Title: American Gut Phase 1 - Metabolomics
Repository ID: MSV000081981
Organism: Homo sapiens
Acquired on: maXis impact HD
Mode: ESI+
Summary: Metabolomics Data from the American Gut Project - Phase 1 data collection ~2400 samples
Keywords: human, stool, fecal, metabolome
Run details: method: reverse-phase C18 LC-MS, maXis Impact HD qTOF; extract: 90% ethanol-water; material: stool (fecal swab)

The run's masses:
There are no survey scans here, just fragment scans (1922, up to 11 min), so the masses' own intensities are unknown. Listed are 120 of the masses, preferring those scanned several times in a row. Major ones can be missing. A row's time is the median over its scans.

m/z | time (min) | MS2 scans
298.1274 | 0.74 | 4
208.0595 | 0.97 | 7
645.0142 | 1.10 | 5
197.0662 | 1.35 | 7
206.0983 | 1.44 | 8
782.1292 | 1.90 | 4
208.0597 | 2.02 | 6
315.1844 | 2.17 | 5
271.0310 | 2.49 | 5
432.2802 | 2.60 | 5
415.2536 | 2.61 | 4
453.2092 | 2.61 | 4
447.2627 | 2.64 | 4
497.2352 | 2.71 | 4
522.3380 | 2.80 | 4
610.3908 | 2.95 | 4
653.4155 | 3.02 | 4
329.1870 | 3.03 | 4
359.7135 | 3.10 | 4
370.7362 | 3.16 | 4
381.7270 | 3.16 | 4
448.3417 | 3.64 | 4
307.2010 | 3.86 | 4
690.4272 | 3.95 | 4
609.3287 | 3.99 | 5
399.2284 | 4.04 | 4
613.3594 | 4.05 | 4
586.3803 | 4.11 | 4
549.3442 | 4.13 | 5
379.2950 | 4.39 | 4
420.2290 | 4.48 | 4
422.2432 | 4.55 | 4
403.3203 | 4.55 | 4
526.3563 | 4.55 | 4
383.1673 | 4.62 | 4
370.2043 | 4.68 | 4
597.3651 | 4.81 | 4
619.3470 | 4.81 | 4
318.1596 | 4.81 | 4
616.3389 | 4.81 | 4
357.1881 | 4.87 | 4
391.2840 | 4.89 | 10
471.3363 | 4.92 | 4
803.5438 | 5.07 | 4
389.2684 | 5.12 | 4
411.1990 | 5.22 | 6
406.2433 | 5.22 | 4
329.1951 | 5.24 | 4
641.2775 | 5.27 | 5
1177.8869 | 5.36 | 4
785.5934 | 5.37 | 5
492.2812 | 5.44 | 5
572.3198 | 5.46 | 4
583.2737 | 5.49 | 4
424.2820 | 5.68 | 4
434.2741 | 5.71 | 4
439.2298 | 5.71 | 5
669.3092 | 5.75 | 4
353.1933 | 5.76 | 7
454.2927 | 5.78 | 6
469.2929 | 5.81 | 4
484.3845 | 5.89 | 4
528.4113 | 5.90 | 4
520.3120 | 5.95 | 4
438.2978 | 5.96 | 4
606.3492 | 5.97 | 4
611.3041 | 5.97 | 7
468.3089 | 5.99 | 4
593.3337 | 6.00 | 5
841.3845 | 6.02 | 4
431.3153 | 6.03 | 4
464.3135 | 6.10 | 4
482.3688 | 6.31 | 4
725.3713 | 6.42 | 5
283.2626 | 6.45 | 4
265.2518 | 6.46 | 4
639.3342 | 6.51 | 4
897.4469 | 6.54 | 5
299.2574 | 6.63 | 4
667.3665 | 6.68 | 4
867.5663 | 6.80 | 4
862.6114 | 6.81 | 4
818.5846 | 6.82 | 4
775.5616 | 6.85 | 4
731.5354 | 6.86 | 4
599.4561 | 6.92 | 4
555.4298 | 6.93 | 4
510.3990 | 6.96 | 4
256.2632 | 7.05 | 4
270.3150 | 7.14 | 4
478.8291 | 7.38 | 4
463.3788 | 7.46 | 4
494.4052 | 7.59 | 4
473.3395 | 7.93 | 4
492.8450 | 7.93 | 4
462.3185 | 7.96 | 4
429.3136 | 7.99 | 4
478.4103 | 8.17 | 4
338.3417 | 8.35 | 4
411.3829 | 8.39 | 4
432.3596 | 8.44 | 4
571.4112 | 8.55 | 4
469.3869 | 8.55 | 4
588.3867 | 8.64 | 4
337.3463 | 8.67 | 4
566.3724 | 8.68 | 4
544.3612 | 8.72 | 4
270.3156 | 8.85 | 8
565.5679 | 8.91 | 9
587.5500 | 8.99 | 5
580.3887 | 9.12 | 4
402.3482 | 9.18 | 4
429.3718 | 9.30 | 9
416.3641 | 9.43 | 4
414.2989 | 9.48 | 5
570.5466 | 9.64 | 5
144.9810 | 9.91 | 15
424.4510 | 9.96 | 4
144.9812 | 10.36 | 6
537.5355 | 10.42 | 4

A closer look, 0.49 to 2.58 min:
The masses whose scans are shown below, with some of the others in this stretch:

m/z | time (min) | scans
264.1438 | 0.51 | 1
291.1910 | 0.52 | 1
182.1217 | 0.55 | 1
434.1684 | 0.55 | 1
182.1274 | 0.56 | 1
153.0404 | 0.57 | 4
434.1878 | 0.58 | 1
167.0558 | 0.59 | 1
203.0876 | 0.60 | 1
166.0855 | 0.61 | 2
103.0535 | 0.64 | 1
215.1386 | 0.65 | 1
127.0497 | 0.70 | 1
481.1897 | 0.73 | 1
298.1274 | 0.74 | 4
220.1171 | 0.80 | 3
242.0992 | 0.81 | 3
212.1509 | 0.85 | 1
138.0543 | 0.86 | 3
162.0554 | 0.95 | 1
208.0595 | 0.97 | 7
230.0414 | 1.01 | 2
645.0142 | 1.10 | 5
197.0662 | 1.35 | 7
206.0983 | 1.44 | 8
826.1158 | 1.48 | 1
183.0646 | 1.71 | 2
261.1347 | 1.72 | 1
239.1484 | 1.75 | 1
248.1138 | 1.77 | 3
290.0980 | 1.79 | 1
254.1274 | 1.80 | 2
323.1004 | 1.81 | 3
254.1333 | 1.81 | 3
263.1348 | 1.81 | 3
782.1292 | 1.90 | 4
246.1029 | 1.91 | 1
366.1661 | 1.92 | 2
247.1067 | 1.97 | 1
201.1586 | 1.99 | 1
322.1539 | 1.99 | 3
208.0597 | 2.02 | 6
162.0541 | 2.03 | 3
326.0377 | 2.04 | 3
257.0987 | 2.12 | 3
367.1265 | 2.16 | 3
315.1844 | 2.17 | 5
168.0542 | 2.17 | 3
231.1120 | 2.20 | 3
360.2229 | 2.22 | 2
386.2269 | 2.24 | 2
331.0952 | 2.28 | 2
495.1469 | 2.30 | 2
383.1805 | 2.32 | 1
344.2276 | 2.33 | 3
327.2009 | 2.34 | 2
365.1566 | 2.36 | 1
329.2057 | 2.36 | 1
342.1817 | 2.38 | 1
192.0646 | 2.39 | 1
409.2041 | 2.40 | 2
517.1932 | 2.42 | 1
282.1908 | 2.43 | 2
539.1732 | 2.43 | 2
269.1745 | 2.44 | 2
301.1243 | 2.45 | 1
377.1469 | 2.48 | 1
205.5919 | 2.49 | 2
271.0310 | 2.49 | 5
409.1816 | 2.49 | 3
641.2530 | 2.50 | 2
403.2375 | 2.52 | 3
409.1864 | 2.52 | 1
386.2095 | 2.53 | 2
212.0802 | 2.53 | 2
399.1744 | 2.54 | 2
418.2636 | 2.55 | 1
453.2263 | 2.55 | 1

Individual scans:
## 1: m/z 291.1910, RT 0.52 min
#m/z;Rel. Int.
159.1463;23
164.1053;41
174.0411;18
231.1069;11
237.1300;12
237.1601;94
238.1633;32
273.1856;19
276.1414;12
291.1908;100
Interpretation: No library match. Formula: undetermined.

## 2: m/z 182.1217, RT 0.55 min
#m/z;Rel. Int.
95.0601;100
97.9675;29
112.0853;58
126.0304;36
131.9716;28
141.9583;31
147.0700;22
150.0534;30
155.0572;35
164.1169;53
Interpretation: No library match. Formula: undetermined.

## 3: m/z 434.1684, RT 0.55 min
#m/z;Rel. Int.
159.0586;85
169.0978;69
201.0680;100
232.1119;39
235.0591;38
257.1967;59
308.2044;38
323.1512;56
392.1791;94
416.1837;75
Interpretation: Best ion formula, uncertain: C22H25N3NaO5+. Another ion of the same compound would help confirm this.

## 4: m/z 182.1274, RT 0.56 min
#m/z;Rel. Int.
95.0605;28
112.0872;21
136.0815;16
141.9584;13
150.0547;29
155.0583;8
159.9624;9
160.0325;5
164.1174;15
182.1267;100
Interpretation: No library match. Formula: undetermined. By mass alone: 164.1174 C9H14N3+, 95.0605 C5H7N2+.

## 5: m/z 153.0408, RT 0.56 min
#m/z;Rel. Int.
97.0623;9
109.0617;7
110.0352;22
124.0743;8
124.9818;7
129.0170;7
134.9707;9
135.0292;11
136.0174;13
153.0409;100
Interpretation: C5H5N4O2+; most likely C5H4N4O2 as [M+H]+. No structure assigned.

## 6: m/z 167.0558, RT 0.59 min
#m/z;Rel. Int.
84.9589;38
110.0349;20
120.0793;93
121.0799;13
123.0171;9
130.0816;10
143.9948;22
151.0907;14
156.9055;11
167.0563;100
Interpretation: The ion is C6H7N4O2+. This scan alone may not settle the call. Much of the strong signal is not assigned to this ion.

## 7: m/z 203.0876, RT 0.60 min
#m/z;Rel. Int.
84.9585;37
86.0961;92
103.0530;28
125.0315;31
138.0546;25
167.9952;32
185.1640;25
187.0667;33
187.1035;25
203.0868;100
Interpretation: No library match. Formula: undetermined. By mass alone: 103.0530 C8H7+.

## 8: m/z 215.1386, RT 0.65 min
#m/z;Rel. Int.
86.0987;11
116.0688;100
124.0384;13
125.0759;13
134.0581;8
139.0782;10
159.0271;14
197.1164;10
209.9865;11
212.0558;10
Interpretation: The ion is C10H19N2O3+. This scan alone may not settle the call. Much of the strong signal is not assigned to this ion.

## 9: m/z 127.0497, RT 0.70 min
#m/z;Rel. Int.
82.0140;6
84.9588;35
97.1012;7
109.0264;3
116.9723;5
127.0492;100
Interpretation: Best ion formula, uncertain: C5H7N2O2+.

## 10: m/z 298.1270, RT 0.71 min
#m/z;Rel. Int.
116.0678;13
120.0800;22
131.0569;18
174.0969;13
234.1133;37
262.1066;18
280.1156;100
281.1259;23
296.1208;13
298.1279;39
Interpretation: The ion is C14H20NO6+. This scan alone may not settle the call. Confidence 0.95.
Peak assignments: m/z 120.0800 C8H10N+ | m/z 262.1066 C14H16NO4+ | m/z 280.1156 C14H18NO5+ | m/z 298.1279 C14H20NO6+ (precursor)

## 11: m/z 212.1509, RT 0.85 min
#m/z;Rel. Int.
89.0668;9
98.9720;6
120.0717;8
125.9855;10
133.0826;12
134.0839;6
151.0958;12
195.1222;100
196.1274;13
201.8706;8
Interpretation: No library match. Formula: undetermined.

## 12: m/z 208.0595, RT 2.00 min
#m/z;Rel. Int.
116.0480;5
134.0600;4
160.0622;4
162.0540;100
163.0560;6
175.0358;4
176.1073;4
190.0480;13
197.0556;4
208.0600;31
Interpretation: C10H10NO4+; most likely C10H9NO4 as [M+H]+. No structure assigned. This scan alone may not settle the call. Confidence 0.91.
Peak assignments: m/z 116.0480 C8H6N+ | m/z 162.0540 C9H8NO2+ | m/z 190.0480 C10H8NO3+ | m/z 208.0600 C10H10NO4+ (precursor)
Candidates for C10H9NO4 [M+H]+, with the chance of each: 0.07 2-(6-hydroxy-2-oxo-1,3-dihydroindol-3-yl)acetic acid, O=C(O)CC1C(=O)Nc2cc(O)ccc21 | 0.06 2-(7-hydroxy-2-oxo-1,3-dihydroindol-3-yl)acetic acid, O=C(O)CC1C(=O)Nc2c(O)cccc21 | 0.04 2-(5-hydroxy-2-oxo-1,3-dihydroindol-3-yl)acetic acid, O=C(O)CC1C(=O)Nc2ccc(O)cc21 (in silico) | 0.83 other

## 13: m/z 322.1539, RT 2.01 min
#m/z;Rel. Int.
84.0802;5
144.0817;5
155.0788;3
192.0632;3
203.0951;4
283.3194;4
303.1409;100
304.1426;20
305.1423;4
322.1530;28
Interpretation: Best ion formula, uncertain: C19H20N3O2+. This scan alone may not settle the call.

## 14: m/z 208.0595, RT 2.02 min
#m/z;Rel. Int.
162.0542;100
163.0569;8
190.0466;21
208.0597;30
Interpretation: C10H10NO4+; most likely C10H9NO4 as [M+H]+. No structure assigned. This scan alone may not settle the call. Confidence 0.91.
Peak assignments: m/z 162.0542 C9H8NO2+ | m/z 208.0597 C10H10NO4+ (precursor)

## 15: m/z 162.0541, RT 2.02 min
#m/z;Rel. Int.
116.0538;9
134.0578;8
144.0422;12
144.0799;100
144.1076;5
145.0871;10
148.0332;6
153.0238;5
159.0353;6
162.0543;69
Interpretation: The ion is C9H8NO2+. May be an in-source fragment. Much of the strong signal is not assigned to this ion.

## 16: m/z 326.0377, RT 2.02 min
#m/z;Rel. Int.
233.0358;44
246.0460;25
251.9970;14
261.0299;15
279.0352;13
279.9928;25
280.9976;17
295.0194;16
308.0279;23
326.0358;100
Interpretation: [M+H]+ of C11H11N5O3S2, probably Urothion, CSc1c(C(O)CO)sc2nc3nc(N)[nH]c(=O)c3nc12.

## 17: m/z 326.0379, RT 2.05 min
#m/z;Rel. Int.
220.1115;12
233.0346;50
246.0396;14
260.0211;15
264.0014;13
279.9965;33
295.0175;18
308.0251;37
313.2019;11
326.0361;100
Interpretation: C11H12N5O3S2+; most likely C11H11N5O3S2 as [M+H]+. No structure assigned.

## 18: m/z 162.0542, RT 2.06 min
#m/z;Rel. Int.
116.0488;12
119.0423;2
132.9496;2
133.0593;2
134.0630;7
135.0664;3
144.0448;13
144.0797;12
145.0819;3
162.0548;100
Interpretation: The ion is C9H8NO2+. This scan alone may not settle the call.

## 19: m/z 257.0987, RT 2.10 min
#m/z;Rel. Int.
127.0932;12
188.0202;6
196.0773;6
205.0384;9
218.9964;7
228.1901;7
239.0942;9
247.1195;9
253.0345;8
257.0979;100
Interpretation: Best ion formula, uncertain: C7H17N2O8+. May be an in-source fragment.

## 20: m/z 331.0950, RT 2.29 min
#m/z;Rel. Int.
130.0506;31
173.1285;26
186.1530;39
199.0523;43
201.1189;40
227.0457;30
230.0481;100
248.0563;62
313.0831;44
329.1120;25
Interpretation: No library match. Formula: undetermined. Mass differences fit H2O to 313.0831, C5H8O4 to 199.0523.

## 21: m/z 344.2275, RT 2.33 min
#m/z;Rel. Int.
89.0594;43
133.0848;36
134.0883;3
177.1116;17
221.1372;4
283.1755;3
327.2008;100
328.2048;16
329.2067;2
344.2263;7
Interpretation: Best structure, with high confidence: heptaethylene glycol, OCCOCCOCCOCCOCCOCCOCCO (C14H30O8, [M+NH4]+). Confidence 0.97. Likely class: Organooxygen compounds.
Peak assignments: m/z 89.0594 C4H9O2+ from *CCOCCO | m/z 133.0848 C6H13O3+ from *CCOCCOCCO | m/z 177.1116 C8H17O4+ from *CCOCCOCCOCCO | m/z 327.2008 C14H31O8+ | m/z 344.2263 C14H34NO8+ (precursor)
Candidates for C14H30O8 [M+NH4]+, with the chance of each: 0.97 heptaethylene glycol, OCCOCCOCCOCCOCCOCCOCCO | 0.03 other

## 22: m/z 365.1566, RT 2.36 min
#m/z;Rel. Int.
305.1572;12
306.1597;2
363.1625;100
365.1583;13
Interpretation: Comes out with scan 21, and the two masses fit one molecule, C14H30O8, as [M+NH4]+ there and [M+K]+ here. The ion is then C14H30KO8+.

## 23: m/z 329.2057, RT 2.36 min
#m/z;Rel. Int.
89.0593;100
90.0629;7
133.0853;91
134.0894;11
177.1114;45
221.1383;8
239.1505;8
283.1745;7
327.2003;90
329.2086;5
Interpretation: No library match. Formula: undetermined. By mass alone: 133.0853 C6H13O3+, 89.0593 C4H9O2+. Often a marker: 133.0853 (polyethylene glycol unit), 89.0593 (polyethylene glycol unit); isomers are possible.

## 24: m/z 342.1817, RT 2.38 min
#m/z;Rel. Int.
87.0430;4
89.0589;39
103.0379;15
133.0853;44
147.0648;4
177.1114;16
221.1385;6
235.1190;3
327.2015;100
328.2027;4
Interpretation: Reads as magnesium adduct ion (MgC18H28N3S+). Confidence 0.64.

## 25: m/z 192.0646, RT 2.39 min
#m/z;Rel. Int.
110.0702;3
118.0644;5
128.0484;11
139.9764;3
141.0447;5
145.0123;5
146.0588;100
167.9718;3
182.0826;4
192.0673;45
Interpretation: C10H10NO3+; most likely C10H9NO3 as [M+H]+. No structure assigned. This scan alone may not settle the call. Confidence 0.81.
Peak assignments: m/z 118.0644 C8H8N+ | m/z 128.0484 C9H6N+ | m/z 146.0588 C9H8NO+
Candidates for C10H9NO3 [M+H]+, with the chance of each: 0.27 5-hydroxyindole-3-acetic acid, O=C(O)Cc1c[nH]c2ccc(O)cc12 | 0.73 other

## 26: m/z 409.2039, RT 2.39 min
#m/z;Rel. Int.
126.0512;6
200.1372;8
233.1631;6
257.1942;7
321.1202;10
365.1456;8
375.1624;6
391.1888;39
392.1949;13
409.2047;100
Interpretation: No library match. Formula: undetermined.

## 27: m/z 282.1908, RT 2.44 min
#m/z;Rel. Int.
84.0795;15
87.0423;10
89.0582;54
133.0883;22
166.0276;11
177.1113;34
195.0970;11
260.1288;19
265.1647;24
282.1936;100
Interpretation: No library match. Formula: undetermined.

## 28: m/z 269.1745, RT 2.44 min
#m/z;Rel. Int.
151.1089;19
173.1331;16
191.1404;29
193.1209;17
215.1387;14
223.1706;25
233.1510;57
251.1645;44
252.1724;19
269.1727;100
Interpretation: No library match. Formula: undetermined.

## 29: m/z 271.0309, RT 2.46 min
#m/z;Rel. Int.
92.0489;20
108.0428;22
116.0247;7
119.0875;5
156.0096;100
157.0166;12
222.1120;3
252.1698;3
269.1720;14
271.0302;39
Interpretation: [M+H]+ of C9H10N4O2S2, probably sulfamethizole, Cc1nnc(NS(=O)(=O)c2ccc(N)cc2)s1. Confidence 0.89.
Peak assignments: m/z 92.0489 C6H6N+ from *c1ccc(N)cc1 | m/z 157.0166 C4H5N4OS+ | m/z 271.0302 C9H11N4O2S2+ (precursor)
Candidates for C9H10N4O2S2 [M+H]+, with the chance of each: 0.89 sulfamethizole, Cc1nnc(NS(=O)(=O)c2ccc(N)cc2)s1 | 0.11 other

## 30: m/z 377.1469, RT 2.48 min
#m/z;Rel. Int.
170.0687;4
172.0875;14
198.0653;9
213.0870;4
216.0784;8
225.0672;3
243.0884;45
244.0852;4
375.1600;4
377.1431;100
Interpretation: Tentatively Riboflavin, Cc1cc2nc3c(=O)[nH]c(=O)nc-3n(CC(O)C(O)C(O)CO)c2cc1C (C17H20N4O6, [M+H]+). Confidence 0.58. Likely class: Pteridines and derivatives.
Peak assignments: m/z 172.0875 C12H12O+• | m/z 198.0653 C11H8N3O+ | m/z 243.0884 C14H13NO3+• | m/z 244.0852 C16H10N3+ | m/z 377.1431 C17H21N4O6+ (precursor)
Candidates for C17H20N4O6 [M+H]+, with the chance of each: 0.58 Riboflavin, Cc1cc2nc3c(=O)[nH]c(=O)nc-3n(CC(O)C(O)C(O)CO)c2cc1C | 0.07 Cc1ccc2c(nc3c(=O)[nH]c(=O)nc-3n2CC(O)C(O)C(O)CO)c1C | 0.35 other

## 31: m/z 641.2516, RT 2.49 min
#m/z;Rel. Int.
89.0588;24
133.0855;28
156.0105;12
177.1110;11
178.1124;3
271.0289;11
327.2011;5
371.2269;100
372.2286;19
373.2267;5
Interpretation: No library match. Formula: undetermined. By mass alone: 133.0855 C6H13O3+, 89.0588 C4H9O2+. Often a marker: 133.0855 (polyethylene glycol unit), 89.0588 (polyethylene glycol unit); isomers are possible.

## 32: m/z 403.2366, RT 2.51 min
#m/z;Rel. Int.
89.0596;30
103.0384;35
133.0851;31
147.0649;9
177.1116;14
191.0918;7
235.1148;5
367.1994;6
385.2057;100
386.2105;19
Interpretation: Reads as magnesium adduct ion (MgC14H36N4O6Na+). Confidence 0.73.

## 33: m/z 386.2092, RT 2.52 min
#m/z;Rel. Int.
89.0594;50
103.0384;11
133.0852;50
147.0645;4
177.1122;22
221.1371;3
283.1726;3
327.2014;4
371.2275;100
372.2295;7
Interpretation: Reads as magnesium adduct ion (MgC13H34N2O9+). This scan alone may not settle the call. Confidence 0.68.

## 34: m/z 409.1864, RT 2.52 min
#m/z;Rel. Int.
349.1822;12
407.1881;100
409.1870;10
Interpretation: Best ion formula, uncertain: C22H25N4O4+. Another ion of the same compound would help confirm this. Much of the strong signal is not assigned to this ion.

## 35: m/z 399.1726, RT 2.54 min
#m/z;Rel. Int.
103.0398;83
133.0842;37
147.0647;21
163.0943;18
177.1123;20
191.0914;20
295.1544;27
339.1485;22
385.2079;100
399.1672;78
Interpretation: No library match. Formula: undetermined.

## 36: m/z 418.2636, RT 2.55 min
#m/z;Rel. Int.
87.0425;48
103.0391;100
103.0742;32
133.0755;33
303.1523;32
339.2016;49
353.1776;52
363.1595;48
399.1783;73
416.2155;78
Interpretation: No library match. Formula: undetermined. By mass alone: 133.0755 C8H9N2+, 103.0391 C4H7O3+.

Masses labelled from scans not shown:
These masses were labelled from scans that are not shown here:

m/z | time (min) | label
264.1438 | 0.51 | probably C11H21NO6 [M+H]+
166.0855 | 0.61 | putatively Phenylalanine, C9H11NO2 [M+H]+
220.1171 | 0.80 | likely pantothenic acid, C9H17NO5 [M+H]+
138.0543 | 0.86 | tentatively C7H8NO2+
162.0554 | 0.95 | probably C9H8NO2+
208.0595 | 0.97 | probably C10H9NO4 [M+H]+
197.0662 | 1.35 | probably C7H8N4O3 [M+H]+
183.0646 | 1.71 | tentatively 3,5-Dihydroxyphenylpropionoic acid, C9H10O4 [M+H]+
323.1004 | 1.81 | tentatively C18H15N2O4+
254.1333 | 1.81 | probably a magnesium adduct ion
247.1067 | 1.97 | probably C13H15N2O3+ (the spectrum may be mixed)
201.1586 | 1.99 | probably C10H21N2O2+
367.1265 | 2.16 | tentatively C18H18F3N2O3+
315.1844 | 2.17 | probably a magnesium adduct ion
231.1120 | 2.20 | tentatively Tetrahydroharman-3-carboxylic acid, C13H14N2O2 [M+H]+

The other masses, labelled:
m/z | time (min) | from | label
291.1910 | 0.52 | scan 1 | unknown
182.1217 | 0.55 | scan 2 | unknown
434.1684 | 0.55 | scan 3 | tentatively C22H25N3NaO5+
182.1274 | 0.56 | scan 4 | unknown
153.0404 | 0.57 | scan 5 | probably C5H4N4O2 [M+H]+
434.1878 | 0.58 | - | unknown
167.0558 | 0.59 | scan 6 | probably C6H7N4O2+ (the spectrum may be mixed)
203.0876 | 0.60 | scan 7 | unknown
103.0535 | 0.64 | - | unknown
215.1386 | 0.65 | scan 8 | probably C10H19N2O3+ (the spectrum may be mixed)
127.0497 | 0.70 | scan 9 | tentatively C5H7N2O2+
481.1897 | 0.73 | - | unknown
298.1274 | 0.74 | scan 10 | probably C14H20NO6+
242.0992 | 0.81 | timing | probably [M+Na]+ of the molecule that gives 220.1171 (likely pantothenic acid)
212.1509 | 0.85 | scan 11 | unknown
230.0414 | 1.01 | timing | probably [M+Na]+ of the molecule that gives 208.0595 (C10H9NO4)
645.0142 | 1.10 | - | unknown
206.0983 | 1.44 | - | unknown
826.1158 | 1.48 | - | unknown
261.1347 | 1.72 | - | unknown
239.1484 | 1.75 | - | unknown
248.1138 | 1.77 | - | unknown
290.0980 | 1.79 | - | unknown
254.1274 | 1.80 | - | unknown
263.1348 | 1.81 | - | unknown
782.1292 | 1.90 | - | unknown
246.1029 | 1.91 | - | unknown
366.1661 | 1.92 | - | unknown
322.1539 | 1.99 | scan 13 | tentatively C19H20N3O2+
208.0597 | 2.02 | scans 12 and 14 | probably C10H9NO4 [M+H]+
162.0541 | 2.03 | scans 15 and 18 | probably C9H8NO2+ (the spectrum may be mixed)
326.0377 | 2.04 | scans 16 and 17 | likely Urothion, C11H11N5O3S2 [M+H]+
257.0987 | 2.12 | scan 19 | tentatively C7H17N2O8+
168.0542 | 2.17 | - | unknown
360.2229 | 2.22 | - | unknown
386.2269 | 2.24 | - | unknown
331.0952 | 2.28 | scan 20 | unknown
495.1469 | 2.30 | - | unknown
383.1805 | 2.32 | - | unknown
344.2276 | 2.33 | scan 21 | heptaethylene glycol, C14H30O8 [M+NH4]+, usually a lab contaminant
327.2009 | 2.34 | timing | probably [M+H]+ of the molecule that gives 344.2276 (heptaethylene glycol), usually a lab contaminant
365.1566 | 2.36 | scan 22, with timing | probably [M+K]+ of the molecule that gives 344.2276 (heptaethylene glycol), usually a lab contaminant
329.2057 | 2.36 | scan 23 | unknown
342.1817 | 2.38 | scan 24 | probably a magnesium adduct ion
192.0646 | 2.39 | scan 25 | probably C10H9NO3 [M+H]+
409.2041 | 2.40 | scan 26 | unknown
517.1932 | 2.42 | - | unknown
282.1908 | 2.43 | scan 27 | unknown
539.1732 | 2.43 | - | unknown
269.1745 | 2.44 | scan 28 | unknown
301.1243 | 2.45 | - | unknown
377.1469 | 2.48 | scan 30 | tentatively Riboflavin, C17H20N4O6 [M+H]+
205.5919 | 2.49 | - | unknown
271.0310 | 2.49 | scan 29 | likely sulfamethizole, C9H10N4O2S2 [M+H]+, often an added standard
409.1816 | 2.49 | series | probably a PEG-type polymer or detergent, in a series 44.026 Da apart in neutral mass
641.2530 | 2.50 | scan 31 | unknown
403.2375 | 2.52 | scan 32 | probably a magnesium adduct ion
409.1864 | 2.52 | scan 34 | tentatively C22H25N4O4+ (the spectrum may be mixed)
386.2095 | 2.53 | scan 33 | probably a magnesium adduct ion
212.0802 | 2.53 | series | probably a PEG-type polymer or detergent, in a series 44.026 Da apart in neutral mass
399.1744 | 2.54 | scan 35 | unknown
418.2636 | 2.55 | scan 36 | unknown
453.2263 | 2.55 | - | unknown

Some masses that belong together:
- At 0.80 min, 2 masses probably come from one molecule, likely pantothenic acid (C9H17NO5): 220.1171 [M+H]+ and 242.0992 [M+Na]+.
- At 0.97 min, 2 masses probably come from one molecule, C10H9NO4: 208.0595 [M+H]+ and 230.0414 [M+Na]+.
- At 2.33 min, 3 masses probably come from one molecule, heptaethylene glycol (C14H30O8), usually a lab contaminant: 344.2276 [M+NH4]+, 327.2009 [M+H]+ and 365.1566 [M+K]+.